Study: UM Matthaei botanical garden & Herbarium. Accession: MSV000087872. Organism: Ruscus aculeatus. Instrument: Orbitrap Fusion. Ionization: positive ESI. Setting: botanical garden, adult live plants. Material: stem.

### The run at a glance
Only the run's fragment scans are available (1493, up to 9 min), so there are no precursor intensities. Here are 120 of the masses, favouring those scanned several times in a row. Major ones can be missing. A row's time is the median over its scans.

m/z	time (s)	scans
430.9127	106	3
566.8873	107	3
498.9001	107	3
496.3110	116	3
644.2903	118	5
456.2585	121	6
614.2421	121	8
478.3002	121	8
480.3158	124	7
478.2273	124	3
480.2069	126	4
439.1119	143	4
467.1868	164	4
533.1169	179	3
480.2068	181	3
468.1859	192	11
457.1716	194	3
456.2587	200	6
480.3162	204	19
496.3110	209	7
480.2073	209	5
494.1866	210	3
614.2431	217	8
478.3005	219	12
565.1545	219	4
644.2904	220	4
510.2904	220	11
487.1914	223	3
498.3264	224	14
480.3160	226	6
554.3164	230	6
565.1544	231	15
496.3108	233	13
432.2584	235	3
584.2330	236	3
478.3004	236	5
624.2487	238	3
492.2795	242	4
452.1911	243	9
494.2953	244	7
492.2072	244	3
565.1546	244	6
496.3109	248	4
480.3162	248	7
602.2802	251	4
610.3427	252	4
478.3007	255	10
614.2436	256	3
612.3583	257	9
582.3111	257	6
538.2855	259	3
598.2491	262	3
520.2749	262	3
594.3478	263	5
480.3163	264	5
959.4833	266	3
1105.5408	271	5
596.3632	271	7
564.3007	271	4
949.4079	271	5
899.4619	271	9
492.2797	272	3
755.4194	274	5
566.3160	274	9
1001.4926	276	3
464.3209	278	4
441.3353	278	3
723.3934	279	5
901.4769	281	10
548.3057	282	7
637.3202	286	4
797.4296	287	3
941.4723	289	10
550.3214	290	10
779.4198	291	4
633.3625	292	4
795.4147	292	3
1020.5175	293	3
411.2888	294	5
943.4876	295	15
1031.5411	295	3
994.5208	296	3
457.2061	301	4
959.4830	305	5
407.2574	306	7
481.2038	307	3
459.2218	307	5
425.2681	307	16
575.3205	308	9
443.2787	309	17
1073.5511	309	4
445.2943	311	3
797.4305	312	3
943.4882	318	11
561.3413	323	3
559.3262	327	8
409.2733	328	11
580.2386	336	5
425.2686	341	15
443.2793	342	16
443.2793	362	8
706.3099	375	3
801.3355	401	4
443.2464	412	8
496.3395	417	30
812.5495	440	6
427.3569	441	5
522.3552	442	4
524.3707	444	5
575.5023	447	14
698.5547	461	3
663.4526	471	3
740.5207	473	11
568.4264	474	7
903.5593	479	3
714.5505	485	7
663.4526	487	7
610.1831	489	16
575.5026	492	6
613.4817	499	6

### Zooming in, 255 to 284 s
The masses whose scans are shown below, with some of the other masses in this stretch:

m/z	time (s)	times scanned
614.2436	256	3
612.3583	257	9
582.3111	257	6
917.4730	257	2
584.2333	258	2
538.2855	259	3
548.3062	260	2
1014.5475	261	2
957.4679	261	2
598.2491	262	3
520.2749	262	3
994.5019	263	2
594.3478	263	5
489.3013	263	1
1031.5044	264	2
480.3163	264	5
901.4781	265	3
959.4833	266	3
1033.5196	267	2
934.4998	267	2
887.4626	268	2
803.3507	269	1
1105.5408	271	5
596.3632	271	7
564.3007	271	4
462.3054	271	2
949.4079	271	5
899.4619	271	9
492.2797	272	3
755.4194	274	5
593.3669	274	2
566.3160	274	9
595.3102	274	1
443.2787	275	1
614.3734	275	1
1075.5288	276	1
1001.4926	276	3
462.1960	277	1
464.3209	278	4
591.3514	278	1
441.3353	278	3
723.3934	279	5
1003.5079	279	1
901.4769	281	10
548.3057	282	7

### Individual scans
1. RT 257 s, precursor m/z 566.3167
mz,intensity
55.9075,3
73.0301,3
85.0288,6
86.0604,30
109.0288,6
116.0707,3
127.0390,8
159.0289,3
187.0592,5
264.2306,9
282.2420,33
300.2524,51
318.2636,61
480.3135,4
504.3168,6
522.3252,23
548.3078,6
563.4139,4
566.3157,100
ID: Ion C26H48NO12+, likely [M+H]+ of C26H47NO12; structure open.
Annotated peaks:
  85.0288 = C4H5O2+
  86.0604 = C4H8NO+
  109.0288 = C6H5O2+
  116.0707 = C5H10NO2+
  159.0289 = C6H7O5+
  187.0592 = C8H11O5+
  282.2420 = C17H32NO2+
  300.2524 = C17H34NO3+
  318.2636 = C17H36NO4+
  504.3168 = C25H46NO9+ loss of CH2O3
  522.3252 = C25H48NO10+ loss of CO2
  548.3078 = C26H46NO11+ loss of H2O
  566.3157 = precursor

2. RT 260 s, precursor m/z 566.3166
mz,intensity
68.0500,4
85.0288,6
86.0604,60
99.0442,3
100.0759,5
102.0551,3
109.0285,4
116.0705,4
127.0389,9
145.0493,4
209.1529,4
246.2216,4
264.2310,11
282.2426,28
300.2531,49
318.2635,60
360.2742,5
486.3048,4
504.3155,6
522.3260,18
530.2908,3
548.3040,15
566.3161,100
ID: The ion is C26H48NO12+.
Annotated peaks:
  68.0500 = C4H6N+
  85.0288 = C4H5O2+
  86.0604 = C4H8NO+
  99.0442 = C5H7O2+
  100.0759 = C5H10NO+
  102.0551 = C4H8NO2+
  109.0285 = C6H5O2+
  116.0705 = C5H10NO2+
  145.0493 = C6H9O4+
  209.1529 = C13H21O2+
  246.2216 = C17H28N+
  264.2310 = C17H30NO+
  282.2426 = C17H32NO2+
  300.2531 = C17H34NO3+
  318.2635 = C17H36NO4+
  360.2742 = C19H38NO5+
  486.3048 = C25H44NO8+ loss of CH4O4
  504.3155 = C25H46NO9+ loss of CH2O3
  522.3260 = C25H48NO10+ loss of CO2
  548.3040 = C26H46NO11+ loss of H2O
  566.3161 = precursor

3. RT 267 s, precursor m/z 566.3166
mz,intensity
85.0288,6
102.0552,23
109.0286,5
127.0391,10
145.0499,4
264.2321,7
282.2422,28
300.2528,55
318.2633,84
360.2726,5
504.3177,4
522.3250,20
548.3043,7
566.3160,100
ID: The ion is C26H48NO12+.
Annotated peaks:
  85.0288 = C4H5O2+
  102.0552 = C4H8NO2+
  109.0286 = C6H5O2+
  145.0499 = C6H9O4+
  264.2321 = C17H30NO+
  282.2422 = C17H32NO2+
  300.2528 = C17H34NO3+
  318.2633 = C17H36NO4+
  504.3177 = C25H46NO9+ loss of CH2O3
  522.3250 = C25H48NO10+ loss of CO2
  548.3043 = C26H46NO11+ loss of H2O
  566.3160 = precursor

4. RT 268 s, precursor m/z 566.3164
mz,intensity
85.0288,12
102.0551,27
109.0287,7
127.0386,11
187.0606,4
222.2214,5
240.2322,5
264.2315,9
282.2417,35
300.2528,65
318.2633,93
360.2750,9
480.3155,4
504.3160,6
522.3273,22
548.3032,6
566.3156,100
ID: The ion is C26H48NO12+.
Annotated peaks:
  85.0288 = C4H5O2+
  102.0551 = C4H8NO2+
  109.0287 = C6H5O2+
  187.0606 = C8H11O5+
  222.2214 = C15H28N+
  240.2322 = C15H30NO+
  264.2315 = C17H30NO+
  282.2417 = C17H32NO2+
  300.2528 = C17H34NO3+
  318.2633 = C17H36NO4+
  360.2750 = C19H38NO5+
  480.3155 = C23H46NO9+ loss of C3H2O3
  504.3160 = C25H46NO9+ loss of CH2O3
  522.3273 = C25H48NO10+ loss of CO2
  566.3156 = precursor

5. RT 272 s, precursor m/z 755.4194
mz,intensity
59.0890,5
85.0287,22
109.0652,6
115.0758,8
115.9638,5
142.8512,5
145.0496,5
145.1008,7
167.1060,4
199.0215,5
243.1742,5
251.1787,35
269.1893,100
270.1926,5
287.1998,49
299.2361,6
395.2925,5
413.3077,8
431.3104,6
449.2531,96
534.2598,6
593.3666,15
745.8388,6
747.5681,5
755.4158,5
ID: The ion is C39H63O14+. Class: Steroids and steroid derivatives.
Annotated peaks:
  85.0287 = C4H5O2+
  109.0652 = C7H9O+
  115.0758 = C6H11O2+
  145.0496 = C6H9O4+
  145.1008 = C11H13+
  167.1060 = C10H15O2+
  243.1742 = C17H23O+
  251.1787 = C19H23+
  269.1893 = C19H25O+
  287.1998 = C19H27O2+
  299.2361 = C21H31O+
  395.2925 = C27H39O2+
  449.2531 = C25H37O7+
  593.3666 = C33H53O9+ loss of C6H10O5
  755.4158 = precursor

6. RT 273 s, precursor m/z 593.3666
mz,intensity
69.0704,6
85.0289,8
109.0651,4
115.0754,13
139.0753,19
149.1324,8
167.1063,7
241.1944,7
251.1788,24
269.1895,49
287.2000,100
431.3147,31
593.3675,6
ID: Ion C33H53O9+, likely [M+H]+ of C33H52O9; structure open. Class: Steroids and steroid derivatives.
Annotated peaks:
  69.0704 = C5H9+
  85.0289 = C4H5O2+
  109.0651 = C7H9O+
  115.0754 = C6H11O2+
  139.0753 = C8H11O2+
  149.1324 = C11H17+
  167.1063 = C10H15O2+
  241.1944 = C18H25+
  251.1788 = C19H23+
  269.1895 = C19H25O+
  287.2000 = C19H27O2+
  431.3147 = C27H43O4+ loss of C6H10O5
  593.3675 = precursor

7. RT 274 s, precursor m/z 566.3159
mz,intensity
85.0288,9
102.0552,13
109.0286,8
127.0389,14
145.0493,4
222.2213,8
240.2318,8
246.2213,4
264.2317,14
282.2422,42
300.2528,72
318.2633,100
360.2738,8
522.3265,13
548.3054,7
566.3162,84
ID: Ion C26H48NO12+, likely [M+H]+ of C26H47NO12; structure open.
Annotated peaks:
  85.0288 = C4H5O2+
  102.0552 = C4H8NO2+
  109.0286 = C6H5O2+
  145.0493 = C6H9O4+
  222.2213 = C15H28N+
  240.2318 = C15H30NO+
  246.2213 = C17H28N+
  264.2317 = C17H30NO+
  282.2422 = C17H32NO2+
  300.2528 = C17H34NO3+
  318.2633 = C17H36NO4+
  360.2738 = C19H38NO5+
  522.3265 = C25H48NO10+ loss of CO2
  548.3054 = C26H46NO11+ loss of H2O
  566.3162 = precursor

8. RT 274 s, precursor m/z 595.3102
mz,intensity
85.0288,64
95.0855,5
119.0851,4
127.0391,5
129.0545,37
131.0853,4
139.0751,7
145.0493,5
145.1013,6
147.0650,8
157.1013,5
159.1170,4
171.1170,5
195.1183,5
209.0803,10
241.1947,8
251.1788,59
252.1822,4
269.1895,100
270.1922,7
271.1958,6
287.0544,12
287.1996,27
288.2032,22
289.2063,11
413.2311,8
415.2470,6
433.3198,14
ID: By mass alone: 157.1013 C12H13+, 147.0650 C6H11O4+, 145.1013 C11H13+, 129.0545 C6H9O3+, 95.0855 C7H11+, 85.0288 C4H5O2+. No formula scored well. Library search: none.

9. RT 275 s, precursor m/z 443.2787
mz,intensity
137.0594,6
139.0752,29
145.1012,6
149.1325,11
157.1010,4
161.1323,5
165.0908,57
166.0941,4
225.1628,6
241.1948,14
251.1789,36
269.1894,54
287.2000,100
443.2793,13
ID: The ion is C27H39O5+.
Annotated peaks:
  137.0594 = C8H9O2+
  139.0752 = C8H11O2+
  145.1012 = C11H13+
  149.1325 = C11H17+
  157.1010 = C12H13+
  161.1323 = C12H17+
  165.0908 = C10H13O2+
  225.1628 = C17H21+
  241.1948 = C18H25+
  251.1789 = C19H23+ loss of C8H16O5
  269.1894 = C19H25O+ loss of C8H14O4
  287.2000 = C19H27O2+ loss of C8H12O3
  443.2793 = precursor

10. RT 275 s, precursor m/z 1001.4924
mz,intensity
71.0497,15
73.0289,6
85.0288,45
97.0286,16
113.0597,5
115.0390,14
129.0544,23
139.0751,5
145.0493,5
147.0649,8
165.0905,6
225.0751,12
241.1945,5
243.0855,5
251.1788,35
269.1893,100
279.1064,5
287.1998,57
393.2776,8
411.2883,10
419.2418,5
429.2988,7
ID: Ion C49H77O21+, likely [M+H]+ of C49H76O21; structure open. Class: Steroids and steroid derivatives.
Annotated peaks:
  71.0497 = C4H7O+
  73.0289 = C3H5O2+
  85.0288 = C4H5O2+
  97.0286 = C5H5O2+
  113.0597 = C6H9O2+
  115.0390 = C5H7O3+
  129.0544 = C6H9O3+
  139.0751 = C8H11O2+
  145.0493 = C6H9O4+
  147.0649 = C6H11O4+
  165.0905 = C10H13O2+
  225.0751 = C11H13O5+
  241.1945 = C18H25+
  243.0855 = C11H15O6+
  251.1788 = C19H23+
  269.1893 = C19H25O+
  279.1064 = C11H19O8+
  287.1998 = C19H27O2+
  393.2776 = C27H37O2+
  411.2883 = C27H39O3+
  419.2418 = C24H35O6+
  429.2988 = C27H41O4+

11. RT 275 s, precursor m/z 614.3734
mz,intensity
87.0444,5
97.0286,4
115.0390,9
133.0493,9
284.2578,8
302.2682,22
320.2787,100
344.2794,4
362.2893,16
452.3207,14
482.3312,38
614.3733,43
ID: Best ion formula, uncertain: C28H56NO13+.
Structure candidates for C28H52O13 [M+NH4]+, most likely first:
  COC(=O)CCCCCCCCCCCCCCOC1OC(COC2OC(CO)C(O)C(O)C2O)C(O)C(O)C1O: 11%
  O=C(O)CCCCCCCCCCCCCCCOC1OC(CO)C(O)C(O)C1OC1OC(CO)C(O)C(O)C1O: 6%
  other: 83%
Annotated peaks:
  87.0444 = C4H7O2+
  97.0286 = C5H5O2+
  115.0390 = C5H7O3+
  133.0493 = C5H9O4+
  284.2578 = C17H34NO2+
  302.2682 = C17H36NO3+
  320.2787 = C17H38NO4+
  344.2794 = C19H38NO4+
  362.2893 = C19H40NO5+
  452.3207 = C22H46NO8+ loss of C6H10O5
  482.3312 = C23H48NO9+ loss of C5H8O4
  614.3733 = precursor

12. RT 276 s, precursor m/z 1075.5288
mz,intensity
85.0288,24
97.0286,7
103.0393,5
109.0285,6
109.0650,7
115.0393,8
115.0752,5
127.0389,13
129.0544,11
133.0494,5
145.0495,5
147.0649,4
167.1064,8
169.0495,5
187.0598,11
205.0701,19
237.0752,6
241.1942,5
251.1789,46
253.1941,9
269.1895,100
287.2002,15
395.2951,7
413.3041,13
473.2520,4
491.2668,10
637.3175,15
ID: Ion C52H83O23+, likely [M+H]+ of C52H82O23; structure open. Class: Steroids and steroid derivatives.
Annotated peaks:
  85.0288 = C4H5O2+
  97.0286 = C5H5O2+
  103.0393 = C4H7O3+
  109.0285 = C6H5O2+
  109.0650 = C7H9O+
  115.0393 = C5H7O3+
  115.0752 = C6H11O2+
  129.0544 = C6H9O3+
  133.0494 = C5H9O4+
  145.0495 = C6H9O4+
  147.0649 = C6H11O4+
  167.1064 = C10H15O2+
  169.0495 = C8H9O4+
  187.0598 = C8H11O5+
  205.0701 = C8H13O6+
  237.0752 = C12H13O5+
  241.1942 = C18H25+
  251.1789 = C19H23+
  253.1941 = C19H25+
  269.1895 = C19H25O+
  287.2002 = C19H27O2+
  395.2951 = C27H39O2+
  413.3041 = C27H41O3+
  473.2520 = C27H37O7+

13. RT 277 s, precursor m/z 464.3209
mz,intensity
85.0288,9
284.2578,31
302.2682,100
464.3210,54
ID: The ion is C23H46NO8+.
Annotated peaks:
  85.0288 = C4H5O2+
  284.2578 = C17H34NO2+ loss of C6H12O6
  302.2682 = C17H36NO3+ loss of C6H10O5
  464.3210 = precursor

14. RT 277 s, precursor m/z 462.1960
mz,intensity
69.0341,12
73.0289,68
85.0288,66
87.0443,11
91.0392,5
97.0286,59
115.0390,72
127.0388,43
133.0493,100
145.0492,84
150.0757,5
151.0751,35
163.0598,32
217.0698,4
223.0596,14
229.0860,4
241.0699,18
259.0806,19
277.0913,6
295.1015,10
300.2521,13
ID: Tentatively C=CCc1ccc(O)c(OC2OC(COC3OCC(O)C(O)C3O)C(O)C(O)C2O)c1 or a related isomer (C20H28O11, [M+NH4]+). Class: Organooxygen compounds.
Structure candidates for C20H28O11 [M+NH4]+, most likely first:
  Forsythenside L, C=CCc1ccc(OC2OC(COC3OCC(O)C(O)C3O)C(O)C(O)C2O)c(O)c1: 11%
  C=CCc1ccc(O)c(OC2OC(COC3OCC(O)C(O)C3O)C(O)C(O)C2O)c1: 11%
  other: 78%
Annotated peaks:
  69.0341 = C4H5O+
  73.0289 = C3H5O2+
  85.0288 = C4H5O2+
  87.0443 = C4H7O2+
  91.0392 = C3H7O3+
  97.0286 = C5H5O2+
  115.0390 = C5H7O3+
  133.0493 = C5H9O4+
  145.0492 = C6H9O4+
  150.0757 = C5H12NO4+
  151.0751 = C9H11O2+
  163.0598 = C6H11O5+
  217.0698 = C9H13O6+
  223.0596 = C11H11O5+
  229.0860 = C14H13O3+
  241.0699 = C11H13O6+
  259.0806 = C11H15O7+
  277.0913 = C11H17O8+ loss of C9H15NO3
  295.1015 = C11H19O9+ loss of C9H13NO2

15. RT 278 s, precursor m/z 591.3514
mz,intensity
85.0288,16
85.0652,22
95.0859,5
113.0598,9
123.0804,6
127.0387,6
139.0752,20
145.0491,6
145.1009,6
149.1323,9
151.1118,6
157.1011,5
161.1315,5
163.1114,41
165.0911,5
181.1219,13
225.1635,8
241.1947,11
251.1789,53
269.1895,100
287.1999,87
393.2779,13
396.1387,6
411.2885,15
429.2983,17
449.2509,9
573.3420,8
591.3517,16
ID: Ion C33H51O9+, likely [M+H]+ of C33H50O9; structure open. Class: Steroids and steroid derivatives.
Structure candidates for C33H50O9 [M+H]+, most likely first:
  C=C(CCC1=C(C)C2C(CC3C4CC=C5CC(O)CC(O)C5(C)C4CCC32C)O1)COC1OC(CO)C(O)C(O)C1O: 4%
  C=C1CCC2(OC1)OC1CC3C4CC=C5CC(OC6OC(CO)C(O)C(O)C6O)CC(O)C5(C)C4CCC3(C)C1C2C (in silico): 4%
  C=C1CCC2(OC1)OC1CC3C4CC=C5CC(OC6C(O)C(O)OC(CO)C6O)CC(O)C5(C)C4CCC3(C)C1C2C: 3%
  other: 89%
Annotated peaks:
  85.0288 = C4H5O2+
  85.0652 = C5H9O+
  95.0859 = C7H11+
  113.0598 = C6H9O2+
  123.0804 = C8H11O+
  139.0752 = C8H11O2+
  145.0491 = C6H9O4+
  145.1009 = C11H13+
  149.1323 = C11H17+
  151.1118 = C10H15O+
  157.1011 = C12H13+
  161.1315 = C12H17+
  163.1114 = C11H15O+
  165.0911 = C10H13O2+
  181.1219 = C11H17O2+
  225.1635 = C17H21+
  241.1947 = C18H25+
  251.1789 = C19H23+
  269.1895 = C19H25O+
  287.1999 = C19H27O2+
  393.2779 = C27H37O2+ loss of C6H14O7
  411.2885 = C27H39O3+ loss of C6H12O6
  429.2983 = C27H41O4+ loss of C6H10O5
  573.3420 = C33H49O8+ loss of H2O
  591.3517 = precursor

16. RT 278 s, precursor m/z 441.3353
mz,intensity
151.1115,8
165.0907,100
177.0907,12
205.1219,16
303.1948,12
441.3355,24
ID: The ion is C29H45O3+. Class: Prenol lipids.
Annotated peaks:
  151.1115 = C10H15O+
  165.0907 = C10H13O2+
  177.0907 = C11H13O2+
  205.1219 = C13H17O2+
  303.1948 = C19H27O3+ loss of C10H18
  441.3355 = precursor

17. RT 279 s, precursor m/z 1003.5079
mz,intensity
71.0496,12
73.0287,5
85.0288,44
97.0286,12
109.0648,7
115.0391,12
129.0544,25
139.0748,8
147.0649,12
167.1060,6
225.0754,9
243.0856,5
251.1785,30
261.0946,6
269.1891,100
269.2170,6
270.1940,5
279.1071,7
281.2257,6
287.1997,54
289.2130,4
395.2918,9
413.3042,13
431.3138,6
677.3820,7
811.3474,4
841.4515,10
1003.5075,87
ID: By mass alone: 129.0544 C6H9O3+, 115.0391 C5H7O3+, 109.0648 C7H9O+, 97.0286 C5H5O2+, 85.0288 C4H5O2+, 71.0496 C4H7O+. No formula scored well. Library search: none.

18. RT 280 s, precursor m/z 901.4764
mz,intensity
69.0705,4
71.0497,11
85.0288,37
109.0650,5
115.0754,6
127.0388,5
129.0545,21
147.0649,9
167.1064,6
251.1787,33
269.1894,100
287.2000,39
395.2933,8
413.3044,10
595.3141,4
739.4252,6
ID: Ion C45H73O18+, likely [M+H]+ of C45H72O18; structure open. Class: Steroids and steroid derivatives.
Annotated peaks:
  69.0705 = C5H9+
  71.0497 = C4H7O+
  85.0288 = C4H5O2+
  109.0650 = C7H9O+
  115.0754 = C6H11O2+
  129.0545 = C6H9O3+
  147.0649 = C6H11O4+
  167.1064 = C10H15O2+
  251.1787 = C19H23+
  269.1894 = C19H25O+
  287.2000 = C19H27O2+
  395.2933 = C27H39O2+
  413.3044 = C27H41O3+
  739.4252 = C39H63O13+ loss of C6H10O5

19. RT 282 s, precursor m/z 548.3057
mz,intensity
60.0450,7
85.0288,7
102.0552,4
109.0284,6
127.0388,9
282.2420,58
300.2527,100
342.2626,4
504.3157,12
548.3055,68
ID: The ion is C26H46NO11+.
Annotated peaks:
  60.0450 = C2H6NO+
  85.0288 = C4H5O2+
  102.0552 = C4H8NO2+
  109.0284 = C6H5O2+
  282.2420 = C17H32NO2+
  300.2527 = C17H34NO3+
  342.2626 = C19H36NO4+
  504.3157 = C25H46NO9+ loss of CO2
  548.3055 = precursor

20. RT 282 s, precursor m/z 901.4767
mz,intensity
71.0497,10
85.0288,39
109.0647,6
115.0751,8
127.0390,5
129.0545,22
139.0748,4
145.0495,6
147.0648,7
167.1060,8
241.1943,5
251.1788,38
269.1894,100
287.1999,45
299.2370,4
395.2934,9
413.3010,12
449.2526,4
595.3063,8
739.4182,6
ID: Ion C45H73O18+, likely [M+H]+ of C45H72O18; structure open. Class: Steroids and steroid derivatives.
Annotated peaks:
  71.0497 = C4H7O+
  85.0288 = C4H5O2+
  109.0647 = C7H9O+
  115.0751 = C6H11O2+
  129.0545 = C6H9O3+
  139.0748 = C8H11O2+
  145.0495 = C6H9O4+
  147.0648 = C6H11O4+
  167.1060 = C10H15O2+
  241.1943 = C18H25+
  251.1788 = C19H23+
  269.1894 = C19H25O+
  287.1999 = C19H27O2+
  299.2370 = C21H31O+
  395.2934 = C27H39O2+
  449.2526 = C25H37O7+

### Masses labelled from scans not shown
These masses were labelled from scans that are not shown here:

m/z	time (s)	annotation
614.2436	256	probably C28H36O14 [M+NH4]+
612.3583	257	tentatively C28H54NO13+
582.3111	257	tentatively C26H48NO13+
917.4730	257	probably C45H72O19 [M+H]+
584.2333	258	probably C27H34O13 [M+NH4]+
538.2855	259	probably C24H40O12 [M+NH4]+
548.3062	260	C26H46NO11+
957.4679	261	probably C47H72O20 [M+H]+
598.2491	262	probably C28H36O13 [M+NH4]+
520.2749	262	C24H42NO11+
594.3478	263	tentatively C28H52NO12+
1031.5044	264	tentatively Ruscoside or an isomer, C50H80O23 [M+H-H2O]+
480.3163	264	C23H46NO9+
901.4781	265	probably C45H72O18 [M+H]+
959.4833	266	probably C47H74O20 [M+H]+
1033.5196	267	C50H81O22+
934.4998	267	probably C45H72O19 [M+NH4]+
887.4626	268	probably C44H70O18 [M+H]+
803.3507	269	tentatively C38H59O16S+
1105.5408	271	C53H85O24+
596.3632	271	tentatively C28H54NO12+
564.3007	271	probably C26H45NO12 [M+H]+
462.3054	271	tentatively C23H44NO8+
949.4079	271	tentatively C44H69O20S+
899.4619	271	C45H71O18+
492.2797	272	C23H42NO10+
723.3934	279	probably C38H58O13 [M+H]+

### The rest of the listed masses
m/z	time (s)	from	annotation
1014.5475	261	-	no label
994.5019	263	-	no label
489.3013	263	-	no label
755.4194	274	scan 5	C39H63O14+
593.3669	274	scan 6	probably C33H52O9 [M+H]+
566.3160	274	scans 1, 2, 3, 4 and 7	probably C26H47NO12 [M+H]+
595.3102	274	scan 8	no label
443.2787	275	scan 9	C27H39O5+
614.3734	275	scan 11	tentatively C28H56NO13+
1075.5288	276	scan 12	probably C52H82O23 [M+H]+
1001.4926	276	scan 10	probably C49H76O21 [M+H]+
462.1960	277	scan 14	tentatively C=CCc1ccc(O)c(OC2OC(COC3OCC(O)C(O)C3O)C(O)C(O)C2O)c1 or an isomer, C20H28O11 [M+NH4]+
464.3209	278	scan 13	C23H46NO8+
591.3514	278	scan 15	probably C33H50O9 [M+H]+
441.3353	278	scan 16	C29H45O3+
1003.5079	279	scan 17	no label
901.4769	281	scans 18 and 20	probably C45H72O18 [M+H]+
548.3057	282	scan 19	C26H46NO11+